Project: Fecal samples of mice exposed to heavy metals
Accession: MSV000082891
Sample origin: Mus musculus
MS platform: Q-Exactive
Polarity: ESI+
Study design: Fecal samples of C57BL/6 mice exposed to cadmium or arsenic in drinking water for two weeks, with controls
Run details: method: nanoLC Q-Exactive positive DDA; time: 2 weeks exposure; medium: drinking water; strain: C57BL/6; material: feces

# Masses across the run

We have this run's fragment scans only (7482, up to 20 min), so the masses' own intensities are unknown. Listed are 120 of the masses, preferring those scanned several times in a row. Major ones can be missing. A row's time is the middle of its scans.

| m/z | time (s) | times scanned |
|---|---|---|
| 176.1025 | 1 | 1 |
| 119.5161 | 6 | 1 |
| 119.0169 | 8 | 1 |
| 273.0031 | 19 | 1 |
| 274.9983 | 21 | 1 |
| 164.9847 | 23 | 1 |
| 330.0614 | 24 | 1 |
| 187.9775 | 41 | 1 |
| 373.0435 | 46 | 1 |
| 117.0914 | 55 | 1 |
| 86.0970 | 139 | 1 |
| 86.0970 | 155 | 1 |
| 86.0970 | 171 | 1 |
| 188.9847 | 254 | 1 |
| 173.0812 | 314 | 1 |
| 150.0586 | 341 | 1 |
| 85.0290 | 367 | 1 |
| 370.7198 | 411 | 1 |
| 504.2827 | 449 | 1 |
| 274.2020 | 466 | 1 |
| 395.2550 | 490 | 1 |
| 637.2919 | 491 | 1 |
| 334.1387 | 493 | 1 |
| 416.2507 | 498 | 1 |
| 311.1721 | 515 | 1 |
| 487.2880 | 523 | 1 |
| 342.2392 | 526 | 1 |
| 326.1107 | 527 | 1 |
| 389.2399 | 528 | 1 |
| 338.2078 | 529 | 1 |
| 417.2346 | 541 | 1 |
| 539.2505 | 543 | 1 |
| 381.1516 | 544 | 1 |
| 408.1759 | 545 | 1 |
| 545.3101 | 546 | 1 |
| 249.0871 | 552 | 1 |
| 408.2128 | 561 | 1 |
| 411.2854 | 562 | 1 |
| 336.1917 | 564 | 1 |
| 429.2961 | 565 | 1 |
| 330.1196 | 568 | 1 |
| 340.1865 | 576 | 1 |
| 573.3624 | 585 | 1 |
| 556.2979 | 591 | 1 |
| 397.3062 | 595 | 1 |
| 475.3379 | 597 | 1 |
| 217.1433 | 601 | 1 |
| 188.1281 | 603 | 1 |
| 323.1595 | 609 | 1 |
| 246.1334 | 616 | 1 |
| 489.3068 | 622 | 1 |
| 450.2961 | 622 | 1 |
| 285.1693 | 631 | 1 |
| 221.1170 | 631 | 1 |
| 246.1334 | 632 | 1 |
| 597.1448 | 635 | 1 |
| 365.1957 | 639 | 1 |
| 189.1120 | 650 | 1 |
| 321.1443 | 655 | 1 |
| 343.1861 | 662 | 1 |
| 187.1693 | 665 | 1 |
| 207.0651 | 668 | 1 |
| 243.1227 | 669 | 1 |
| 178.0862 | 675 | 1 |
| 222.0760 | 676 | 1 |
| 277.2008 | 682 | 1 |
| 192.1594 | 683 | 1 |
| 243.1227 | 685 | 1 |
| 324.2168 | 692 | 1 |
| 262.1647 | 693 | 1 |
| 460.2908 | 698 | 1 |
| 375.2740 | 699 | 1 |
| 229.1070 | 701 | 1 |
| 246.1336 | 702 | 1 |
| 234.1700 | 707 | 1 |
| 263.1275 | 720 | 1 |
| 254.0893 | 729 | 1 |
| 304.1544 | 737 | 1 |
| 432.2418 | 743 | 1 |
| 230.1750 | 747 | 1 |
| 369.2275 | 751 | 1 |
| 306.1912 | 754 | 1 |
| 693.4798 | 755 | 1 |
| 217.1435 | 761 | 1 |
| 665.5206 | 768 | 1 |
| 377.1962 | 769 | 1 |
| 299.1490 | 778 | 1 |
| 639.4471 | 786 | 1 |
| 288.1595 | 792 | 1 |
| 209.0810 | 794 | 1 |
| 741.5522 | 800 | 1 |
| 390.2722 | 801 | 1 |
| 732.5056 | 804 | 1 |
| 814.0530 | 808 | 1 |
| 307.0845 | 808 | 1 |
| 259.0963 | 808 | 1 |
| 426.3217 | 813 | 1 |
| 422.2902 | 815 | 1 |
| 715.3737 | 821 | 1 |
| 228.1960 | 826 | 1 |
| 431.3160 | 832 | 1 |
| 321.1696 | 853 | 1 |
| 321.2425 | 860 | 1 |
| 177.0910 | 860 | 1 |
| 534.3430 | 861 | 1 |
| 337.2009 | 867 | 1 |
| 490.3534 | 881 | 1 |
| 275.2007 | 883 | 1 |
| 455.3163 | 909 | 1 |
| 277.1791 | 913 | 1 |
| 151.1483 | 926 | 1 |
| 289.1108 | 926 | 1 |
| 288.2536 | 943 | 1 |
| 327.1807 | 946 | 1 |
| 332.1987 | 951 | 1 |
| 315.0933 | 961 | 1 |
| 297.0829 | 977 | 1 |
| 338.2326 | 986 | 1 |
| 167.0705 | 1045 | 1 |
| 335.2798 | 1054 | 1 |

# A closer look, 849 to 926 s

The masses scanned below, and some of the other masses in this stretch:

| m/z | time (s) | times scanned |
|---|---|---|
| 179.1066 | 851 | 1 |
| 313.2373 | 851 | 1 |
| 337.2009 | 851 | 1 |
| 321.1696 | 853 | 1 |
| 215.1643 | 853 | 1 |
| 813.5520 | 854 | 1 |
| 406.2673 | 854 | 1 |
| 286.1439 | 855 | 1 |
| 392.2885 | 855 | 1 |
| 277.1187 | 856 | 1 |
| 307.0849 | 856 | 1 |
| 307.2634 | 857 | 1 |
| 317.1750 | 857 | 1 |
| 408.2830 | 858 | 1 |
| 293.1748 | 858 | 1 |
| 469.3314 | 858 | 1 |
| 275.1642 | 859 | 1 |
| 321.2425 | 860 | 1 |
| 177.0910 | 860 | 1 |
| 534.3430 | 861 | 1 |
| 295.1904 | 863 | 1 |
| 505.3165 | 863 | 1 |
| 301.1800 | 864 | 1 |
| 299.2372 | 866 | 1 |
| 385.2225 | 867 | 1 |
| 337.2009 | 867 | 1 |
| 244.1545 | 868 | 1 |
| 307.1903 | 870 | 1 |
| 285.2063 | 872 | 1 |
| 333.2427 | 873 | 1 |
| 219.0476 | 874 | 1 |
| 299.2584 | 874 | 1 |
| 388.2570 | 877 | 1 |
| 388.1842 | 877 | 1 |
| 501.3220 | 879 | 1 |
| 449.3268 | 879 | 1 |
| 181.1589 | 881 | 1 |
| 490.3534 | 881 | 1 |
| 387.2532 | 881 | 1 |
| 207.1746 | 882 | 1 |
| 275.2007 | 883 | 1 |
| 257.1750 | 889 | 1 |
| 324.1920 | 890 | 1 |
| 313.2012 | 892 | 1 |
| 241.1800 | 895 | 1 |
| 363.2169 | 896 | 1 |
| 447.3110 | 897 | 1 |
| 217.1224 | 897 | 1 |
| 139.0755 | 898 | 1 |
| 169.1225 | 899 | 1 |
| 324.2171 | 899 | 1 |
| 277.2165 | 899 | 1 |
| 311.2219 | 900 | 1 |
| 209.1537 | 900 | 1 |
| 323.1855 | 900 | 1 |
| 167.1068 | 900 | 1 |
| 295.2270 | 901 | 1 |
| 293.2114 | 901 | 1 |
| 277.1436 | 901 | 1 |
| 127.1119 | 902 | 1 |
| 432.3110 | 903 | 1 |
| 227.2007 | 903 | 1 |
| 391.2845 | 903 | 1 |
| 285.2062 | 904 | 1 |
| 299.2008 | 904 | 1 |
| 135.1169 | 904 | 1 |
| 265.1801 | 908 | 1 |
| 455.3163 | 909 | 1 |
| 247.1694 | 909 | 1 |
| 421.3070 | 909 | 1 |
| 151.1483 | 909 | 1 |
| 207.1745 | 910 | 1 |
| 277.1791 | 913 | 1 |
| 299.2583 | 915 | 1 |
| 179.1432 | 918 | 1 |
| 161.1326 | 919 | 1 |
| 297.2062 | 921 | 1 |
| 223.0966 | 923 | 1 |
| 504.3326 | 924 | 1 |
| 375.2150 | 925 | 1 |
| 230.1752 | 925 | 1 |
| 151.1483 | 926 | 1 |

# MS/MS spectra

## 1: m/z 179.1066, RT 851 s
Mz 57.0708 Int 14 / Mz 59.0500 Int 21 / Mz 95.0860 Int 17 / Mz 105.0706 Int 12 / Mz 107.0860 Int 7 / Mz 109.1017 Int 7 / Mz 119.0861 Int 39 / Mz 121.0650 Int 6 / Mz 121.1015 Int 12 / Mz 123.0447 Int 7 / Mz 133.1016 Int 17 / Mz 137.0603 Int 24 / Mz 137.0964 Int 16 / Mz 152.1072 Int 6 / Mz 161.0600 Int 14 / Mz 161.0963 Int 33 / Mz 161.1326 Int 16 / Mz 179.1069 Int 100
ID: Ion formula C11H15O2+; adduct and structure open.
Fragment ions:
179.1069: C11H15O2+ precursor
161.0963: C11H13O+ (H2O lost)
137.0964: C9H13O+ (C2H2O lost)
137.0603: C8H9O2+ (C3H6 lost)
133.1016: C10H13+ (CH2O2 lost)
123.0447: C7H7O2+ (C4H8 lost)
121.1015: C9H13+ (C2H2O2 lost)
121.0650: C8H9O+ (C3H6O lost)
119.0861: C9H11+ (C2H4O2 lost)
109.1017: C8H13+ (C3H2O2 lost)
107.0860: C8H11+ (C3H4O2 lost)
105.0706: C8H9+ (C3H6O2 lost)
95.0860: C7H11+ (C4H4O2 lost)
59.0500: C3H7O+ (C8H8O lost)
57.0708: C4H9+ (C7H6O2 lost)

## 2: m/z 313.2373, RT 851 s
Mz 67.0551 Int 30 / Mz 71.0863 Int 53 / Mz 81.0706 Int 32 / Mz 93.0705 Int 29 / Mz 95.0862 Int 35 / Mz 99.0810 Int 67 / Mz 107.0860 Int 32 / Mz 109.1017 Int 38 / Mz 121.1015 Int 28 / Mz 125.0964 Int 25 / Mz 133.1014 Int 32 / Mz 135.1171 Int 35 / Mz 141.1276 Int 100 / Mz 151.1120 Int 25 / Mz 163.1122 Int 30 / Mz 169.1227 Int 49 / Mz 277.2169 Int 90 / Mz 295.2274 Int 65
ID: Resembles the [M+H-H2O]+ spectrum of FA 18:2;O3 (m/z 311.2217); the precursor differs by +H2. That gives C18H33O4+. Reads as two more hydrogens (a reduced form). The link is tentative.
Fragment ions:
295.2274: C18H31O3+ (H2O lost)
277.2169: C18H29O2+ (2 H2O lost)
163.1122: C11H15O+
151.1120: C10H15O+ (C8H18O3 lost)
135.1171: C10H15+ (C8H18O4 lost)
133.1014: C10H13+
125.0964: C8H13O+ (C10H20O3 lost)
121.1015: C9H13+ (C9H20O4 lost)
109.1017: C8H13+
107.0860: C8H11+
99.0810: C6H11O+
95.0862: C7H11+
93.0705: C7H9+
81.0706: C6H9+
71.0863: C5H11+
67.0551: C5H7+

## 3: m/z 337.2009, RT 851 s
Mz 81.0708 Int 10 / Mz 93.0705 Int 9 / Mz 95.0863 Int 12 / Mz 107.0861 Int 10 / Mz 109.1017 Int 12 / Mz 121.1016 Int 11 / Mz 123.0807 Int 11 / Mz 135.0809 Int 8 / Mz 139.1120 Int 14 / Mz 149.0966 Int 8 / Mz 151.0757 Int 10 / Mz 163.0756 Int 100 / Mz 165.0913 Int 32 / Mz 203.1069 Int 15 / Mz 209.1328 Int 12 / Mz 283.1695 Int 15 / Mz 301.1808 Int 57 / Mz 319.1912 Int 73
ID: C19H29O5+; most likely C19H28O5 as [M+H]+. No structure assigned.
Fragment ions:
319.1912: C19H27O4+ (H2O lost)
301.1808: C19H25O3+ (2 H2O lost)
283.1695: C19H23O2+ (3 H2O lost)
209.1328: C16H17+
203.1069: C13H15O2+ (C6H14O3 lost)
165.0913: C10H13O2+ (C9H16O3 lost)
163.0756: C10H11O2+ (C9H18O3 lost)
151.0757: C9H11O2+ (C10H18O3 lost)
149.0966: C10H13O+ (C9H16O4 lost)
139.1120: C9H15O+ (C10H14O4 lost)
135.0809: C9H11O+
123.0807: C8H11O+
121.1016: C9H13+
109.1017: C8H13+
107.0861: C8H11+
95.0863: C7H11+
93.0705: C7H9+
81.0708: C6H9+

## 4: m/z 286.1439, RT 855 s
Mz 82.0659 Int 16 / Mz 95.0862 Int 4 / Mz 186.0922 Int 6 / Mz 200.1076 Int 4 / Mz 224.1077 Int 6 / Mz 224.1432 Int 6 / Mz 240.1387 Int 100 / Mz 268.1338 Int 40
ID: C17H20NO3+; most likely C17H19NO3 as [M+H]+. No structure assigned.
Fragment ions:
268.1338: C17H18NO2+ (H2O lost)
240.1387: C16H18NO+ (CH2O2 lost)
224.1432: C16H18N+ (CH2O3 lost)
224.1077: C15H14NO+ (C2H6O2 lost)
200.1076: C13H14NO+ (C4H6O2 lost)
186.0922: C12H12NO+ (C5H8O2 lost)
95.0862: C7H11+ (C10H9NO3 lost)
82.0659: C5H8N+

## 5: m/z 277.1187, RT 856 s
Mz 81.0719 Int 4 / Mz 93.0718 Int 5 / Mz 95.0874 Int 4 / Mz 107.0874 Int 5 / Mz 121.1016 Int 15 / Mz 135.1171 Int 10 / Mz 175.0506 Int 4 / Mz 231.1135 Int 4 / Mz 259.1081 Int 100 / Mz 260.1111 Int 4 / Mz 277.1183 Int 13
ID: Ion formula probably C14H17N2O4+.
Fragment ions:
277.1183: C14H17N2O4+ precursor
259.1081: C14H15N2O3+ (H2O lost)
231.1135: C13H15N2O2+ (CH2O2 lost)
175.0506: C9H7N2O2+ (C5H10O2 lost)
135.1171: C10H15+ (C4H2N2O4 lost)
121.1016: C9H13+ (C5H4N2O4 lost)

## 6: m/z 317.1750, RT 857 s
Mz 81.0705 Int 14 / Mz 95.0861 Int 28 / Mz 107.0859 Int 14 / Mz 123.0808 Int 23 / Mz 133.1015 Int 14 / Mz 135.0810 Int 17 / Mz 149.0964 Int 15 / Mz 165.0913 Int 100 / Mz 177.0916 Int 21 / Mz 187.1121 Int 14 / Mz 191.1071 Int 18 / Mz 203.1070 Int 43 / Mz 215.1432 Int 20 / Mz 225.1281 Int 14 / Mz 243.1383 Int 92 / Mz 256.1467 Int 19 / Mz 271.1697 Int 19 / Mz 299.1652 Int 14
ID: Ion formula C19H25O4+; adduct and structure open.
Fragment ions:
299.1652: C19H23O3+ (H2O lost)
271.1697: C18H23O2+ (CH2O2 lost)
256.1467: C17H20O2+•
243.1383: C16H19O2+ (C3H6O2 lost)
225.1281: C16H17O+ (C3H8O3 lost)
215.1432: C15H19O+ (C4H6O3 lost)
203.1070: C13H15O2+ (C6H10O2 lost)
191.1071: C12H15O2+ (C7H10O2 lost)
187.1121: C13H15O+ (C6H10O3 lost)
177.0916: C11H13O2+ (C8H12O2 lost)
165.0913: C10H13O2+ (C9H12O2 lost)
149.0964: C10H13O+ (C9H12O3 lost)
135.0810: C9H11O+ (C10H14O3 lost)
133.1015: C10H13+ (C9H12O4 lost)
123.0808: C8H11O+ (C11H14O3 lost)
107.0859: C8H11+
95.0861: C7H11+
81.0705: C6H9+

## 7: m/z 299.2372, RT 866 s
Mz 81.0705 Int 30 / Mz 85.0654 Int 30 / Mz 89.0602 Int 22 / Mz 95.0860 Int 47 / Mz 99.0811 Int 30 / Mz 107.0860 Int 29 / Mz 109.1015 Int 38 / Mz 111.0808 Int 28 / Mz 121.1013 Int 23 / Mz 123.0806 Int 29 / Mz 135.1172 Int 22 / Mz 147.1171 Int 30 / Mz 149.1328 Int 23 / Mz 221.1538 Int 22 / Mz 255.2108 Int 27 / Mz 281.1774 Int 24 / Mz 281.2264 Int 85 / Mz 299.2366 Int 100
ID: Ion formula C21H31O+; adduct and structure open.
Fragment ions:
299.2366: C21H31O+ precursor
281.2264: C21H29+ (H2O lost)
255.2108: C19H27+ (C2H4O lost)
149.1328: C11H17+ (C10H14O lost)
147.1171: C11H15+ (C10H16O lost)
135.1172: C10H15+ (C11H16O lost)
123.0806: C8H11O+ (C13H20 lost)
121.1013: C9H13+ (C12H18O lost)
111.0808: C7H11O+ (C14H20 lost)
109.1015: C8H13+ (C13H18O lost)
107.0860: C8H11+ (C13H20O lost)
99.0811: C6H11O+
95.0860: C7H11+
85.0654: C5H9O+
81.0705: C6H9+

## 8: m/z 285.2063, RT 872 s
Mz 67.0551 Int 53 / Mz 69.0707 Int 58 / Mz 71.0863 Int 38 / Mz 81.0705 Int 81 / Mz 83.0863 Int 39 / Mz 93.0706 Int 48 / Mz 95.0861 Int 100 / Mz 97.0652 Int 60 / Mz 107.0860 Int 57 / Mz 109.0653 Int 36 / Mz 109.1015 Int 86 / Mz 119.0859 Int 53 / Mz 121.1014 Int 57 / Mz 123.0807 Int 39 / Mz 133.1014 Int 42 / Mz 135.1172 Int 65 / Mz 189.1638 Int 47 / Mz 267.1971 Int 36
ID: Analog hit: FA 20:3;O2 | [M+H]+ | delta -54.0470 | -C4H6. Formula C16H28O4, [M+H]+. The scaffold is a hypothesis.
Fragment ions:
135.1172: C10H15+ (C6H14O4 lost)
133.1014: C10H13+
123.0807: C8H11O+ (C8H18O3 lost)
121.1014: C9H13+ (C7H16O4 lost)
119.0859: C9H11+
109.1015: C8H13+ (C8H16O4 lost)
109.0653: C7H9O+ (C9H20O3 lost)
107.0860: C8H11+ (C8H18O4 lost)
97.0652: C6H9O+ (C10H20O3 lost)
95.0861: C7H11+ (C9H18O4 lost)
93.0706: C7H9+ (C9H20O4 lost)
83.0863: C6H11+
81.0705: C6H9+
71.0863: C5H11+
69.0707: C5H9+
67.0551: C5H7+

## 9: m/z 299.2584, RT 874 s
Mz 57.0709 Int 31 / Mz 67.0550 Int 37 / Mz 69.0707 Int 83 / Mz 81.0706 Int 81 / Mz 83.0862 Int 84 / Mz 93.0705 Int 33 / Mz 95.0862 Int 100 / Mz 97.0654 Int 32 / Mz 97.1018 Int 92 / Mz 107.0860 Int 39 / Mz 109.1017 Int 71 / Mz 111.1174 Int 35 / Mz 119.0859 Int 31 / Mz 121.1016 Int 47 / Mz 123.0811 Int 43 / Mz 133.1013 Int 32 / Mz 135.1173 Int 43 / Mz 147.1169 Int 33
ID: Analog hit: FA 18:2 | [M+H]+ | delta +18.0106 | +H2O. Ion formula C18H35O3+. Likely change: water added: a hydrated form, or a less dehydrated ion of the same compound. The formula is firmer than the structure.
Fragment ions:
147.1169: C11H15+
135.1173: C10H15+
133.1013: C10H13+
123.0811: C8H11O+
121.1016: C9H13+
119.0859: C9H11+
111.1174: C8H15+ (C10H20O3 lost)
109.1017: C8H13+ (C10H22O3 lost)
107.0860: C8H11+
97.1018: C7H13+
97.0654: C6H9O+
95.0862: C7H11+
93.0705: C7H9+
83.0862: C6H11+
81.0706: C6H9+
69.0707: C5H9+
67.0550: C5H7+
57.0709: C4H9+

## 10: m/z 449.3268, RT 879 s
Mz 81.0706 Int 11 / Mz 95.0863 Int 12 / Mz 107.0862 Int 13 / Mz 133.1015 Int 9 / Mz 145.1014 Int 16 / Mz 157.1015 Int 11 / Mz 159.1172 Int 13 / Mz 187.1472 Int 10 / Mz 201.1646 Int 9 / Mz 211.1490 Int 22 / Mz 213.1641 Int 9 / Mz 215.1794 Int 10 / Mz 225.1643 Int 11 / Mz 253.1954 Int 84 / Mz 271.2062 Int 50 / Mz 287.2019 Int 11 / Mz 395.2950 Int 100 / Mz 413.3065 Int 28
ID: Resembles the [M+H-H2O]+ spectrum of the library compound (CC(CCC(O)CCO)C1CCC2C3C(O)CC4CC(O)CCC4(C)C3CC(O)C12C, m/z 421.3312); the precursor differs by +CO. That gives C27H45O5+. The formula is firmer than the structure.
Fragment ions:
413.3065: C27H41O3+ (2 H2O lost)
395.2950: C27H39O2+ (3 H2O lost)
287.2019: C19H27O2+ (C8H18O3 lost)
271.2062: C19H27O+ (C8H18O4 lost)
225.1643: C17H21+
215.1794: C16H23+
213.1641: C16H21+
211.1490: C16H19+
201.1646: C15H21+
159.1172: C12H15+
157.1015: C12H13+
145.1014: C11H13+
133.1015: C10H13+
107.0862: C8H11+
95.0863: C7H11+

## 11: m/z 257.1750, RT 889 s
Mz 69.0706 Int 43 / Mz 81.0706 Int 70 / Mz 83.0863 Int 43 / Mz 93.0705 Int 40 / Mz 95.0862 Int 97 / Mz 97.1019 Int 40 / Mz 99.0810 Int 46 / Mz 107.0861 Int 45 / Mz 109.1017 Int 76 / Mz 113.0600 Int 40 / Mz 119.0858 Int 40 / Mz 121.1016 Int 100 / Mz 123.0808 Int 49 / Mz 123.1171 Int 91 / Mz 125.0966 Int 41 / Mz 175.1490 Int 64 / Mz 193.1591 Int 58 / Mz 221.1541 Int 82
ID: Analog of Acaranoic acid (CCCCCCCCCCC1CC(C(=O)O)C(C)C(=O)O1); mass difference -42.0470, -C3H6. So [M+H]+ of C14H24O4. Treat the relationship as a lead only.
Fragment ions:
221.1541: C14H21O2+ (2 H2O lost)
193.1591: C13H21O+ (CH2O2 + H2O lost)
175.1490: C13H19+
125.0966: C8H13O+ (C6H12O3 lost)
123.1171: C9H15+ (C5H10O4 lost)
123.0808: C8H11O+ (C6H14O3 lost)
121.1016: C9H13+ (C5H12O4 lost)
119.0858: C9H11+
109.1017: C8H13+ (C6H12O4 lost)
107.0861: C8H11+ (C6H14O4 lost)
97.1019: C7H13+ (C7H12O4 lost)
95.0862: C7H11+ (C7H14O4 lost)
93.0705: C7H9+ (C7H16O4 lost)
83.0863: C6H11+ (C8H14O4 lost)
81.0706: C6H9+ (C8H16O4 lost)
69.0706: C5H9+ (C9H16O4 lost)

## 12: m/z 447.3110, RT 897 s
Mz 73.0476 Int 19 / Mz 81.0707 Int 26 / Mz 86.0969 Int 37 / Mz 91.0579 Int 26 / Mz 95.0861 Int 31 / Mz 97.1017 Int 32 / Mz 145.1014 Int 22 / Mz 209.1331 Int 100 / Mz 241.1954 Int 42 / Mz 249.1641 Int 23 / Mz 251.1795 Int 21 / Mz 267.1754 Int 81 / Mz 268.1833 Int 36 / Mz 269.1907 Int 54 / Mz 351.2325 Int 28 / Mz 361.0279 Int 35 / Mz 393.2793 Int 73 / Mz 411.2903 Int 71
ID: Neutral losses: 2 H2O to 411.2903, 3 H2O to 393.2793. By mass alone: 145.1014 C11H13+, 97.1017 C7H13+, 95.0861 C7H11+, 86.0969 C5H12N+, 81.0707 C6H9+. Often a marker: 86.0969 (leucine or isoleucine immonium); isomers are possible.

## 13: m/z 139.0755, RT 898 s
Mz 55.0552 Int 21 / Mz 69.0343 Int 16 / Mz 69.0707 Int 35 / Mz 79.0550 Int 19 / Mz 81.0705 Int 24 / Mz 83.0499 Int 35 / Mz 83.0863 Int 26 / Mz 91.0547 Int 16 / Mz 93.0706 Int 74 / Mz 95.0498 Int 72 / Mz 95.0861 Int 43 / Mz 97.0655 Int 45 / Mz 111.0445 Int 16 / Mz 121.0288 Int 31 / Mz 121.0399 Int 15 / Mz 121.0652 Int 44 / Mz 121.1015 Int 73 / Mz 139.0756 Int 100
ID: C8H11O2+; most likely C8H10O2 as [M+H]+. No structure assigned.
Fragment ions:
139.0756: C8H11O2+ precursor
121.0652: C8H9O+ (H2O lost)
111.0445: C6H7O2+ (C2H4 lost)
97.0655: C6H9O+ (C2H2O lost)
95.0861: C7H11+ (CO2 lost)
95.0498: C6H7O+ (C2H4O lost)
93.0706: C7H9+ (CH2O2 lost)
91.0547: C7H7+ (CH4O2 lost)
83.0863: C6H11+ (C2O2 lost)
83.0499: C5H7O+ (C3H4O lost)
81.0705: C6H9+ (C2H2O2 lost)
79.0550: C6H7+ (C2H4O2 lost)
69.0707: C5H9+ (C3H2O2 lost)
69.0343: C4H5O+ (C4H6O lost)
55.0552: C4H7+ (C4H4O2 lost)

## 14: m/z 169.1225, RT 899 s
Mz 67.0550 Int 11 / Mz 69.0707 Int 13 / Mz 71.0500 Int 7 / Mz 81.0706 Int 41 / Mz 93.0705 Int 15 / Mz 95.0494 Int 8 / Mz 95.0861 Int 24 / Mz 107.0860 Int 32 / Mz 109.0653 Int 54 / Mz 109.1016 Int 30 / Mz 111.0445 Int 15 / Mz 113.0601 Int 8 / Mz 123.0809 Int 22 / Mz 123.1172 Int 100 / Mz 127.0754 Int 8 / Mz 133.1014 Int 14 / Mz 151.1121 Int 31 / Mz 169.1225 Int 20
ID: Ion formula C10H17O2+; adduct and structure open.
Fragment ions:
169.1225: C10H17O2+ precursor
151.1121: C10H15O+ (H2O lost)
133.1014: C10H13+ (2 H2O lost)
127.0754: C7H11O2+ (C3H6 lost)
123.1172: C9H15+ (CH2O2 lost)
123.0809: C8H11O+ (C2H6O lost)
113.0601: C6H9O2+ (C4H8 lost)
111.0445: C6H7O2+ (C4H10 lost)
109.1016: C8H13+ (C2H4O2 lost)
109.0653: C7H9O+ (C3H8O lost)
107.0860: C8H11+ (C2H6O2 lost)
95.0861: C7H11+ (C3H6O2 lost)
95.0494: C6H7O+ (C4H10O lost)
93.0705: C7H9+ (C3H8O2 lost)
81.0706: C6H9+ (C4H8O2 lost)
71.0500: C4H7O+ (C6H10O lost)
69.0707: C5H9+ (C5H8O2 lost)
67.0550: C5H7+ (C5H10O2 lost)

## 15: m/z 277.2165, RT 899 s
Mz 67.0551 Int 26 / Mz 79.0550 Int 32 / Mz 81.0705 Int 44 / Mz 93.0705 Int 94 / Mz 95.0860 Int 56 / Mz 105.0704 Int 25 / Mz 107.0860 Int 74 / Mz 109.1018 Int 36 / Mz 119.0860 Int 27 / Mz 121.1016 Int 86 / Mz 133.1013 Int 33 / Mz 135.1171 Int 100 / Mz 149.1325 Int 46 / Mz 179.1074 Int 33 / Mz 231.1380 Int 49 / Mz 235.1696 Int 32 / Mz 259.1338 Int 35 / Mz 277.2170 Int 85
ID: Ion formula C18H29O2+; adduct and structure open.
Fragment ions:
277.2170: C18H29O2+ precursor
235.1696: C15H23O2+ (C3H6 lost)
179.1074: C11H15O2+ (C7H14 lost)
149.1325: C11H17+ (C7H12O2 lost)
135.1171: C10H15+ (C8H14O2 lost)
133.1013: C10H13+ (C8H16O2 lost)
121.1016: C9H13+ (C9H16O2 lost)
119.0860: C9H11+ (C9H18O2 lost)
109.1018: C8H13+ (C10H16O2 lost)
107.0860: C8H11+ (C10H18O2 lost)
105.0704: C8H9+ (C10H20O2 lost)
95.0860: C7H11+ (C11H18O2 lost)
93.0705: C7H9+ (C11H20O2 lost)
81.0705: C6H9+ (C12H20O2 lost)
79.0550: C6H7+ (C12H22O2 lost)
67.0551: C5H7+

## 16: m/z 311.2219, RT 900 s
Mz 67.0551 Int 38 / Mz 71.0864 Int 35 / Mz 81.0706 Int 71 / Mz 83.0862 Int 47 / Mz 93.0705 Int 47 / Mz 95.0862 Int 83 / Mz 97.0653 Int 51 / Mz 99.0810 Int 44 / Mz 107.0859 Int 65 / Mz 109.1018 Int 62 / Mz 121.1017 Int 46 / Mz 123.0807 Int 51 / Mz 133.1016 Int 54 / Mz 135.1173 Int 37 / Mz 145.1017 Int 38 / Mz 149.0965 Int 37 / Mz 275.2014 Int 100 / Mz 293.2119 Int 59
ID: Ion formula C18H31O4+; adduct and structure open. Class: Fatty Acyls.
Fragment ions:
293.2119: C18H29O3+ (H2O lost)
275.2014: C18H27O2+ (2 H2O lost)
149.0965: C10H13O+ (C8H18O3 lost)
145.1017: C11H13+
135.1173: C10H15+ (C8H16O4 lost)
133.1016: C10H13+ (C8H18O4 lost)
123.0807: C8H11O+ (C10H20O3 lost)
121.1017: C9H13+ (C9H18O4 lost)
109.1018: C8H13+
107.0859: C8H11+
99.0810: C6H11O+
97.0653: C6H9O+
95.0862: C7H11+
93.0705: C7H9+
83.0862: C6H11+
81.0706: C6H9+
71.0864: C5H11+
67.0551: C5H7+

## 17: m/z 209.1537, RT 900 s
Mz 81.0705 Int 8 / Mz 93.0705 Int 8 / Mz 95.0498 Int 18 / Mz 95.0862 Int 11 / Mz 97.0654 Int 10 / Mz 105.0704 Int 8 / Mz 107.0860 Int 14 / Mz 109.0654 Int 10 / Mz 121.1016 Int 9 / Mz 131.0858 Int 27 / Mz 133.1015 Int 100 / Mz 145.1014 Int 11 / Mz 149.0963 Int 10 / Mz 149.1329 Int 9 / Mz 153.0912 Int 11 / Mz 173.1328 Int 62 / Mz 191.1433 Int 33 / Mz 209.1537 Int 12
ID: Ion formula C13H21O2+; adduct and structure open.
Fragment ions:
209.1537: C13H21O2+ precursor
191.1433: C13H19O+ (H2O lost)
173.1328: C13H17+ (2 H2O lost)
153.0912: C9H13O2+ (C4H8 lost)
149.1329: C11H17+ (C2H4O2 lost)
149.0963: C10H13O+ (C3H8O lost)
145.1014: C11H13+
133.1015: C10H13+ (C3H8O2 lost)
131.0858: C10H11+
121.1016: C9H13+ (C4H8O2 lost)
109.0654: C7H9O+ (C6H12O lost)
107.0860: C8H11+ (C5H10O2 lost)
105.0704: C8H9+ (C5H12O2 lost)
97.0654: C6H9O+ (C7H12O lost)
95.0862: C7H11+ (C6H10O2 lost)
95.0498: C6H7O+ (C7H14O lost)
93.0705: C7H9+ (C6H12O2 lost)
81.0705: C6H9+ (C7H12O2 lost)

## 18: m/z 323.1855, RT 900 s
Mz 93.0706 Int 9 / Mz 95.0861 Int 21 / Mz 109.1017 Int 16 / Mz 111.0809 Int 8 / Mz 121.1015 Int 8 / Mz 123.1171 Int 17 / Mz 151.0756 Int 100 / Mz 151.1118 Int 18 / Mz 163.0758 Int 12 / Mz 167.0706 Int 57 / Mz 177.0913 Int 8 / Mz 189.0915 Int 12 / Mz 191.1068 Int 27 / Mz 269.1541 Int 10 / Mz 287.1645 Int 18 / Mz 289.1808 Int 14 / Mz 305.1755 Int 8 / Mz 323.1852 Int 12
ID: Ion formula C18H27O5+; adduct and structure open.
Fragment ions:
323.1852: C18H27O5+ precursor
305.1755: C18H25O4+ (H2O lost)
287.1645: C18H23O3+ (2 H2O lost)
269.1541: C18H21O2+ (3 H2O lost)
191.1068: C12H15O2+ (C6H12O3 lost)
189.0915: C12H13O2+ (C6H14O3 lost)
177.0913: C11H13O2+ (C7H14O3 lost)
167.0706: C9H11O3+ (C9H16O2 lost)
163.0758: C10H11O2+ (C8H16O3 lost)
151.1118: C10H15O+ (C8H12O4 lost)
151.0756: C9H11O2+ (C9H16O3 lost)
123.1171: C9H15+
121.1015: C9H13+
111.0809: C7H11O+
109.1017: C8H13+
95.0861: C7H11+
93.0706: C7H9+

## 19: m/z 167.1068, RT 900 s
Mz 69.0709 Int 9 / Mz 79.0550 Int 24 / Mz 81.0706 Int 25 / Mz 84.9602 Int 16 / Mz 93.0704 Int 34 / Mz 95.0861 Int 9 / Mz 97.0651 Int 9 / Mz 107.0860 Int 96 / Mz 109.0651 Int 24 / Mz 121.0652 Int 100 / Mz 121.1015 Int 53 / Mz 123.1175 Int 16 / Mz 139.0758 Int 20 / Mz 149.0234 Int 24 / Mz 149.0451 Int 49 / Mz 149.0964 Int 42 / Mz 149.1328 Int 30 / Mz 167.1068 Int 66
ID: Ion formula C10H15O2+; adduct and structure open. Possibly formed in the source.
Fragment ions:
167.1068: C10H15O2+ precursor
149.0964: C10H13O+ (H2O lost)
139.0758: C8H11O2+ (C2H4 lost)
123.1175: C9H15+ (CO2 lost)
121.1015: C9H13+ (CH2O2 lost)
121.0652: C8H9O+ (C2H6O lost)
109.0651: C7H9O+ (C3H6O lost)
107.0860: C8H11+ (C2H4O2 lost)
97.0651: C6H9O+ (C4H6O lost)
95.0861: C7H11+ (C3H4O2 lost)
93.0704: C7H9+ (C3H6O2 lost)
81.0706: C6H9+ (C4H6O2 lost)
79.0550: C6H7+ (C4H8O2 lost)
69.0709: C5H9+ (C5H6O2 lost)

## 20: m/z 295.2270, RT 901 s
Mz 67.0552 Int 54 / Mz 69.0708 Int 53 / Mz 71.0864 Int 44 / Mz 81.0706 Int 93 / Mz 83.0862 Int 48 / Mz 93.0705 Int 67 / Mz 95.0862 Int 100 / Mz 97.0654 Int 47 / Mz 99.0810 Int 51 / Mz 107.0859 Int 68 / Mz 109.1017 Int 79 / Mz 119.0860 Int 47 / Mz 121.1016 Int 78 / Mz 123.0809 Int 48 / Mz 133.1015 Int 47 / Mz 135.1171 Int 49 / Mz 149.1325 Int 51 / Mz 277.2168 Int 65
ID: Ion formula C18H31O3+; adduct and structure open.
Fragment ions:
277.2168: C18H29O2+ (H2O lost)
149.1325: C11H17+ (C7H14O3 lost)
135.1171: C10H15+ (C8H16O3 lost)
133.1015: C10H13+ (C8H18O3 lost)
123.0809: C8H11O+ (C10H20O2 lost)
121.1016: C9H13+ (C9H18O3 lost)
119.0860: C9H11+ (C9H20O3 lost)
109.1017: C8H13+ (C10H18O3 lost)
107.0859: C8H11+ (C10H20O3 lost)
99.0810: C6H11O+ (C12H20O2 lost)
97.0654: C6H9O+ (C12H22O2 lost)
95.0862: C7H11+
93.0705: C7H9+
83.0862: C6H11+
81.0706: C6H9+
71.0864: C5H11+
69.0708: C5H9+
67.0552: C5H7+

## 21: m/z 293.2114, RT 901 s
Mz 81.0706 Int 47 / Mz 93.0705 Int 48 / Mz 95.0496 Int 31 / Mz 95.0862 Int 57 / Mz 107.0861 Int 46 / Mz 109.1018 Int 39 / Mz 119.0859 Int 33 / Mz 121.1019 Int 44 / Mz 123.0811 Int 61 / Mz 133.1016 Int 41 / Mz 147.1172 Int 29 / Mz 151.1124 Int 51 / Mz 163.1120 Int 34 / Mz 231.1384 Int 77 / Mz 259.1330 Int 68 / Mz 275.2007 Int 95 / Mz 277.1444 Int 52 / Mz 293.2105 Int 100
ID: Ion formula C18H29O3+; adduct and structure open.
Fragment ions:
293.2105: C18H29O3+ precursor
275.2007: C18H27O2+ (H2O lost)
231.1384: C15H19O2+
163.1120: C11H15O+ (C7H14O2 lost)
151.1124: C10H15O+ (C8H14O2 lost)
147.1172: C11H15+ (C7H14O3 lost)
133.1016: C10H13+ (C8H16O3 lost)
123.0811: C8H11O+ (C10H18O2 lost)
121.1019: C9H13+ (C9H16O3 lost)
119.0859: C9H11+ (C9H18O3 lost)
109.1018: C8H13+ (C10H16O3 lost)
107.0861: C8H11+ (C10H18O3 lost)
95.0862: C7H11+ (C11H18O3 lost)
95.0496: C6H7O+ (C12H22O2 lost)
93.0705: C7H9+
81.0706: C6H9+

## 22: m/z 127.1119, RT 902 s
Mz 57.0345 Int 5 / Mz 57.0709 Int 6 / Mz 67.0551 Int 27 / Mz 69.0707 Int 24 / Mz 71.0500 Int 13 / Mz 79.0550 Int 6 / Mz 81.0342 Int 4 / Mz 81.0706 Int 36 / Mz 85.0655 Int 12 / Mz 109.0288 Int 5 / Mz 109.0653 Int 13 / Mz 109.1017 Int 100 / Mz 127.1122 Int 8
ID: Ion formula C8H15O+; adduct and structure open.
Fragment ions:
127.1122: C8H15O+ precursor
109.1017: C8H13+ (H2O lost)
85.0655: C5H9O+ (C3H6 lost)
81.0706: C6H9+ (C2H6O lost)
79.0550: C6H7+
71.0500: C4H7O+ (C4H8 lost)
69.0707: C5H9+ (C3H6O lost)
67.0551: C5H7+ (C3H8O lost)
57.0709: C4H9+ (C4H6O lost)
57.0345: C3H5O+ (C5H10 lost)

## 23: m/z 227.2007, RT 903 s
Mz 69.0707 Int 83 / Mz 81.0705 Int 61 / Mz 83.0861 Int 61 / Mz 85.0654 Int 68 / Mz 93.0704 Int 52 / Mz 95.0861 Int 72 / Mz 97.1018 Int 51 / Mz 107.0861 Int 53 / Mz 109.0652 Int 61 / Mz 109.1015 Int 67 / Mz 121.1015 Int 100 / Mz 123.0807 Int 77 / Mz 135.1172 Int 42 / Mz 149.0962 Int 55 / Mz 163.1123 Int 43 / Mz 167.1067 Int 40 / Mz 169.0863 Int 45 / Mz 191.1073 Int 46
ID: C14H27O2+; most likely C14H26O2 as [M+H]+. No structure assigned. Class: Fatty Acyls.
Fragment ions:
123.0807: C8H11O+
121.1015: C9H13+
109.1015: C8H13+ (C6H14O2 lost)
109.0652: C7H9O+
107.0861: C8H11+
97.1018: C7H13+ (C7H14O2 lost)
95.0861: C7H11+ (C7H16O2 lost)
93.0704: C7H9+
85.0654: C5H9O+ (C9H18O lost)
83.0861: C6H11+ (C8H16O2 lost)
81.0705: C6H9+ (C8H18O2 lost)
69.0707: C5H9+ (C9H18O2 lost)

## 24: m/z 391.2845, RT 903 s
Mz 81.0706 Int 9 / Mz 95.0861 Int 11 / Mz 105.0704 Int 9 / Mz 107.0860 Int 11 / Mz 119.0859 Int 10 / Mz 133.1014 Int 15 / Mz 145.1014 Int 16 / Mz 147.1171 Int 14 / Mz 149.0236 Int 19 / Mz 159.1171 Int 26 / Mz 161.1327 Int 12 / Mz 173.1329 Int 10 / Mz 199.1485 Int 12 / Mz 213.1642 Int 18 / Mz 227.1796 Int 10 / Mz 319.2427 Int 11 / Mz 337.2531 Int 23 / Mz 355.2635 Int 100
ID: C24H39O4+; most likely C24H38O4 as [M+H]+. No structure assigned. Class: Steroids and steroid derivatives.
Fragment ions:
355.2635: C24H35O2+ (2 H2O lost)
337.2531: C24H33O+ (3 H2O lost)
319.2427: C24H31+
227.1796: C17H23+ (C7H16O4 lost)
213.1642: C16H21+ (C8H18O4 lost)
199.1485: C15H19+ (C9H20O4 lost)
173.1329: C13H17+
161.1327: C12H17+
159.1171: C12H15+
149.0236: C8H5O3+
147.1171: C11H15+
145.1014: C11H13+
133.1014: C10H13+
119.0859: C9H11+
107.0860: C8H11+
105.0704: C8H9+
95.0861: C7H11+
81.0706: C6H9+
Possible structures for C24H38O4 [M+H]+ (probability):
0.09 CC(CCC(=O)O)C1CCC2C3CC(=O)C4CC(O)CCC4(C)C3CCC12C
0.05 3beta,7beta-Dihydroxychol-5-en-24-oic Acid, CC(CCC(=O)O)C1CCC2C3C(O)C=C4CC(O)CCC4(C)C3CCC12C
0.86 something else

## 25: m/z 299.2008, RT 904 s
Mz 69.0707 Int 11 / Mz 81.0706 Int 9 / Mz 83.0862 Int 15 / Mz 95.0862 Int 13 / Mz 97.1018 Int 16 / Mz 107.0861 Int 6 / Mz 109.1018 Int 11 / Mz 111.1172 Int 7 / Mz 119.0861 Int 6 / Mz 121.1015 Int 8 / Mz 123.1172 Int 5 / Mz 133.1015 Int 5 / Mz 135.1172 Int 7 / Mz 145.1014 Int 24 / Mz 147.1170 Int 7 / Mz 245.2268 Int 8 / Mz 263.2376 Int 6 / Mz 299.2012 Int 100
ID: Ion formula C20H27O2+; adduct and structure open.
Fragment ions:
299.2012: C20H27O2+ precursor
147.1170: C11H15+ (C9H12O2 lost)
145.1014: C11H13+ (C9H14O2 lost)
135.1172: C10H15+ (C10H12O2 lost)
133.1015: C10H13+ (C10H14O2 lost)
123.1172: C9H15+ (C11H12O2 lost)
121.1015: C9H13+ (C11H14O2 lost)
119.0861: C9H11+ (C11H16O2 lost)
111.1172: C8H15+ (C12H12O2 lost)
109.1018: C8H13+ (C12H14O2 lost)
107.0861: C8H11+ (C12H16O2 lost)
97.1018: C7H13+
95.0862: C7H11+
83.0862: C6H11+
81.0706: C6H9+
69.0707: C5H9+

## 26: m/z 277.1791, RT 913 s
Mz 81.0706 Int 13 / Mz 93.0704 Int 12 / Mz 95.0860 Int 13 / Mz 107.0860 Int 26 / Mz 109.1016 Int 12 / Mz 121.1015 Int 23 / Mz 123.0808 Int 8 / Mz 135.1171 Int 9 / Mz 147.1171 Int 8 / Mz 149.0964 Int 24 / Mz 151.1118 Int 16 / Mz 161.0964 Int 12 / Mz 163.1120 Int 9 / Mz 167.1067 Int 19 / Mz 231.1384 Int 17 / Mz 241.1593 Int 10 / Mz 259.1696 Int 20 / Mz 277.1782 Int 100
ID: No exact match. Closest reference: Nootkatone, C=C(C)C1CCC2=CC(=O)CC(C)C2(C)C1 ([M+H]+ 219.1743), shifted by +58.0055 (+C2H2O2). Likely C17H24O3, observed as [M+H]+. The formula is firmer than the structure.
Fragment ions:
277.1782: C17H25O3+ precursor
259.1696: C17H23O2+ (H2O lost)
231.1384: C15H19O2+ (C2H6O lost)
167.1067: C10H15O2+ (C7H10O lost)
163.1120: C11H15O+ (C6H10O2 lost)
151.1118: C10H15O+ (C7H10O2 lost)
149.0964: C10H13O+ (C7H12O2 lost)
147.1171: C11H15+ (C6H10O3 lost)
135.1171: C10H15+ (C7H10O3 lost)
123.0808: C8H11O+ (C9H14O2 lost)
121.1015: C9H13+ (C8H12O3 lost)
109.1016: C8H13+ (C9H12O3 lost)
107.0860: C8H11+ (C9H14O3 lost)
95.0860: C7H11+ (C10H14O3 lost)
93.0704: C7H9+ (C10H16O3 lost)
81.0706: C6H9+ (C11H16O3 lost)

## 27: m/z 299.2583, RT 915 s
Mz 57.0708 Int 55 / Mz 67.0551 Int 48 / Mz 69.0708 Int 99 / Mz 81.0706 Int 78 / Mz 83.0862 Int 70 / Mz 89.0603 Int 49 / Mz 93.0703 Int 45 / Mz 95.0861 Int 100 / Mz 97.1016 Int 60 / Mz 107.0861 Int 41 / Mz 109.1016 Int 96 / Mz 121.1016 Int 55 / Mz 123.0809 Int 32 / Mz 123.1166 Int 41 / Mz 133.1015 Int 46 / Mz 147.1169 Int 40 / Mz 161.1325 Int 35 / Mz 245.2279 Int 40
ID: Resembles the [M+H]+ spectrum of FA 18:2 (m/z 281.2475); the precursor differs by +H2O. Ion formula C18H35O3+. Probably water added: a hydrated form, or a less dehydrated ion of the same compound; the site is not known. Treat the relationship as a lead only.
Fragment ions:
161.1325: C12H17+
147.1169: C11H15+
133.1015: C10H13+
123.1166: C9H15+ (C9H20O3 lost)
123.0809: C8H11O+
121.1016: C9H13+
109.1016: C8H13+ (C10H22O3 lost)
107.0861: C8H11+
97.1016: C7H13+
95.0861: C7H11+
93.0703: C7H9+
83.0862: C6H11+
81.0706: C6H9+
69.0708: C5H9+
67.0551: C5H7+
57.0708: C4H9+

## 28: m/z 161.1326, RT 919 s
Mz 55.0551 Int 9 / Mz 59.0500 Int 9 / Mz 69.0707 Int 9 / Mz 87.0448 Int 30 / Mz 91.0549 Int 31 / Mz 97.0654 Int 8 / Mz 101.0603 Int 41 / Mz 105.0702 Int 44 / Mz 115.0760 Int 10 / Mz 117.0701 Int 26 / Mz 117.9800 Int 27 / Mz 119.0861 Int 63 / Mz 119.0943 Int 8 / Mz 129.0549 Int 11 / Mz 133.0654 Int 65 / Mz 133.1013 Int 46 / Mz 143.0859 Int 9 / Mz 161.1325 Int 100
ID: Ion formula C12H17+; adduct and structure open.
Fragment ions:
161.1325: C12H17+ precursor
133.1013: C10H13+ (C2H4 lost)
119.0861: C9H11+ (C3H6 lost)
117.0701: C9H9+ (C3H8 lost)
105.0702: C8H9+ (C4H8 lost)
91.0549: C7H7+ (C5H10 lost)
69.0707: C5H9+ (C7H8 lost)
55.0551: C4H7+ (C8H10 lost)
Possible structures for C12H18O [M+H-H2O]+ (probability):
0.18 Propofol, CC(C)c1cccc(C(C)C)c1O
0.04 p-Hydroxydiisopropylbenzene, CC(C)c1ccc(C(C)(C)O)cc1
0.78 something else

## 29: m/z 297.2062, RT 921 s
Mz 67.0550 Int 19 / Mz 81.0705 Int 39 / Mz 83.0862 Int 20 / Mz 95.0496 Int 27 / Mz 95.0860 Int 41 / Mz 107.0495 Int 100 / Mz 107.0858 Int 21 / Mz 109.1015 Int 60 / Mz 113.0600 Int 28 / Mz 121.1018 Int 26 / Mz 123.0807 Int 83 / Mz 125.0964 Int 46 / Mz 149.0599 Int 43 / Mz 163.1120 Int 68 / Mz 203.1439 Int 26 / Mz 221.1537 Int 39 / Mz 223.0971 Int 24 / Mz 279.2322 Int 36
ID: Ion formula probably C17H29O4+.
Fragment ions:
221.1537: C14H21O2+ (C3H8O2 lost)
203.1439: C14H19O+
163.1120: C11H15O+ (C6H14O3 lost)
149.0599: C9H9O2+
125.0964: C8H13O+ (C9H16O3 lost)
123.0807: C8H11O+ (C9H18O3 lost)
121.1018: C9H13+ (C8H16O4 lost)
113.0600: C6H9O2+ (C11H20O2 lost)
109.1015: C8H13+ (C9H16O4 lost)
107.0858: C8H11+ (C9H18O4 lost)
107.0495: C7H7O+ (C10H22O3 lost)
95.0860: C7H11+
95.0496: C6H7O+
83.0862: C6H11+
81.0705: C6H9+
67.0550: C5H7+

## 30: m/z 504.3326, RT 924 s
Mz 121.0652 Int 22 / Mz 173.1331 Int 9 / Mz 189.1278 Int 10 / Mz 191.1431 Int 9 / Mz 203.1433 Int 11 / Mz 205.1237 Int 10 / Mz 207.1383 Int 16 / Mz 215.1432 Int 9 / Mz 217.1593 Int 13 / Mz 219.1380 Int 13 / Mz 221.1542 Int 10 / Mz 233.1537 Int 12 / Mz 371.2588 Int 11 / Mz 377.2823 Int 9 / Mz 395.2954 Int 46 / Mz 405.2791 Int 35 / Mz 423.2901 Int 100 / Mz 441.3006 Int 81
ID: Ion formula C29H46NO6+; adduct and structure open.
Fragment ions:
441.3006: C28H41O4+ (CH5NO2 lost)
423.2901: C28H39O3+
405.2791: C28H37O2+
395.2954: C27H39O2+ (C2H7NO4 lost)
371.2588: C24H35O3+ (C5H11NO3 lost)
233.1537: C15H21O2+
221.1542: C14H21O2+
219.1380: C14H19O2+
217.1593: C15H21O+
215.1432: C15H19O+
207.1383: C13H19O2+
205.1237: C13H17O2+
203.1433: C14H19O+
191.1431: C13H19O+
189.1278: C13H17O+
173.1331: C13H17+
121.0652: C8H9O+

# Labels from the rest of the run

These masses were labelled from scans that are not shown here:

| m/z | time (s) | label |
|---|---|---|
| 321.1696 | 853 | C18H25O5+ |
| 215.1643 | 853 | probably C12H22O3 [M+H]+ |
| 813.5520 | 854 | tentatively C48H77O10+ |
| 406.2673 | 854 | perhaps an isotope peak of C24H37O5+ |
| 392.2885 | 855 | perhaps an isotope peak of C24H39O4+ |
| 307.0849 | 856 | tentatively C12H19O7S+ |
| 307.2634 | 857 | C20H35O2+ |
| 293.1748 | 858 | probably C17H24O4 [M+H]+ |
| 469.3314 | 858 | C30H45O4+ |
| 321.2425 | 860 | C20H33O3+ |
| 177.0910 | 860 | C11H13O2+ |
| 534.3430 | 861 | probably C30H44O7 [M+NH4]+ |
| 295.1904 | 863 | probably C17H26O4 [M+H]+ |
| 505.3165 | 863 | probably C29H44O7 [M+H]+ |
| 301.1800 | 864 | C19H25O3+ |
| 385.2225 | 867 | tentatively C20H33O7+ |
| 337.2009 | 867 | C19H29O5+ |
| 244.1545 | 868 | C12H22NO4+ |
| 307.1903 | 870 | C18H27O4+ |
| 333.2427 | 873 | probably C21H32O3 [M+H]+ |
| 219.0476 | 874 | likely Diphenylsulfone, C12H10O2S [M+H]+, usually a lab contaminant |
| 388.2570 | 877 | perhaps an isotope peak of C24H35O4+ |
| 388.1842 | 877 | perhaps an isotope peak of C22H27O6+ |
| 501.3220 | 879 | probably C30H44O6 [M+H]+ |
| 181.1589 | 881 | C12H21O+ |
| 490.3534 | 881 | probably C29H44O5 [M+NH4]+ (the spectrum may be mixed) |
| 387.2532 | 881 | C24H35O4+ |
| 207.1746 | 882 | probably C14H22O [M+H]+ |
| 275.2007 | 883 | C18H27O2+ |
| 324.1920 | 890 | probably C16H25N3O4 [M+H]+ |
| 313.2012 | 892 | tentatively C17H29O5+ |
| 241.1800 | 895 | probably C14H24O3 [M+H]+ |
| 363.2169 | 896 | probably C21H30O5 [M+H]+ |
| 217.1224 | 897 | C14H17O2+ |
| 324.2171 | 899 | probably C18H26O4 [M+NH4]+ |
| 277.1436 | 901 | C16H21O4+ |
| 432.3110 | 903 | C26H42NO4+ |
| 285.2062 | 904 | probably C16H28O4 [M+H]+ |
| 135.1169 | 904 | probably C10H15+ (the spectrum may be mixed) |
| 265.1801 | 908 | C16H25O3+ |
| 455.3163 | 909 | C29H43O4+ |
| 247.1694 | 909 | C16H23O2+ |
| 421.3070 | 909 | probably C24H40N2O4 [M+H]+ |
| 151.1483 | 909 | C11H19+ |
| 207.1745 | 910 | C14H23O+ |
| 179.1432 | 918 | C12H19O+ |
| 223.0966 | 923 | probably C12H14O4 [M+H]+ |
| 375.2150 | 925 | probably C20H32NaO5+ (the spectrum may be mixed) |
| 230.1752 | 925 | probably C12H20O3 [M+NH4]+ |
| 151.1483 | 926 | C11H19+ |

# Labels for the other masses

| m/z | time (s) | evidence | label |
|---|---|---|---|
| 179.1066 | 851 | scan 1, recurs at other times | C11H15O2+ (perhaps background, or a peak's tail) |
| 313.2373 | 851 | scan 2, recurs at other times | C18H33O4+ (perhaps background, or a peak's tail) |
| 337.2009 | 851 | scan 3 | probably C19H28O5 [M+H]+ |
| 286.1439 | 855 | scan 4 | probably C17H19NO3 [M+H]+ |
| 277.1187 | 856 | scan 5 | tentatively C14H17N2O4+ |
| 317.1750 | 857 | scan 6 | C19H25O4+ |
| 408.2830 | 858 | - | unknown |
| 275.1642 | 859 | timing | probably [M+H-H2O]+ of the molecule that gives 293.1748 (C17H24O4) |
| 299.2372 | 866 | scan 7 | C21H31O+ |
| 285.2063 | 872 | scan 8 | probably C16H28O4 [M+H]+ |
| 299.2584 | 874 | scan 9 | C18H35O3+ |
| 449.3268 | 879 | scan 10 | C27H45O5+ |
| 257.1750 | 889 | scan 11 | probably C14H24O4 [M+H]+ |
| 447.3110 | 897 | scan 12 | unknown |
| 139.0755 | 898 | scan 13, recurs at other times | probably C8H10O2 [M+H]+ (perhaps background, or a peak's tail) |
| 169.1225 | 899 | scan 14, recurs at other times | C10H17O2+ (perhaps background, or a peak's tail) |
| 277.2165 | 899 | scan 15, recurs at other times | C18H29O2+ (perhaps background, or a peak's tail) |
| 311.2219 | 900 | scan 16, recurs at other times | C18H31O4+ (perhaps background, or a peak's tail) |
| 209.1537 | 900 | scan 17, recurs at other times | C13H21O2+ (perhaps background, or a peak's tail) |
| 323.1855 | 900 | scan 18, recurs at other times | C18H27O5+ (perhaps background, or a peak's tail) |
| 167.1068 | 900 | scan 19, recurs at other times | C10H15O2+ (perhaps background, or a peak's tail) |
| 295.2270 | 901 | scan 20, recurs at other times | C18H31O3+ (perhaps background, or a peak's tail) |
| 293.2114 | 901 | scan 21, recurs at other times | C18H29O3+ (perhaps background, or a peak's tail) |
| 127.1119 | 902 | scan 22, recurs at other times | C8H15O+ (perhaps background, or a peak's tail) |
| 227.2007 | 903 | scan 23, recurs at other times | probably C14H26O2 [M+H]+ (perhaps background, or a peak's tail) |
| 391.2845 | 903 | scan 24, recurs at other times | probably C24H38O4 [M+H]+ (perhaps background, or a peak's tail) |
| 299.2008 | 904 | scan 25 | C20H27O2+ |
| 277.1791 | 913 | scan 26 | probably C17H24O3 [M+H]+ |
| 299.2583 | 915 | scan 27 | C18H35O3+ |
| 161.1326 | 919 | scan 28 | C12H17+ |
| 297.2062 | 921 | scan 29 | tentatively C17H29O4+ |
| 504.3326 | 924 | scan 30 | C29H46NO6+ |

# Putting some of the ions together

- At 858 s, 2 masses probably come from one molecule, C17H24O4: 293.1748 [M+H]+ and 275.1642 [M+H-H2O]+.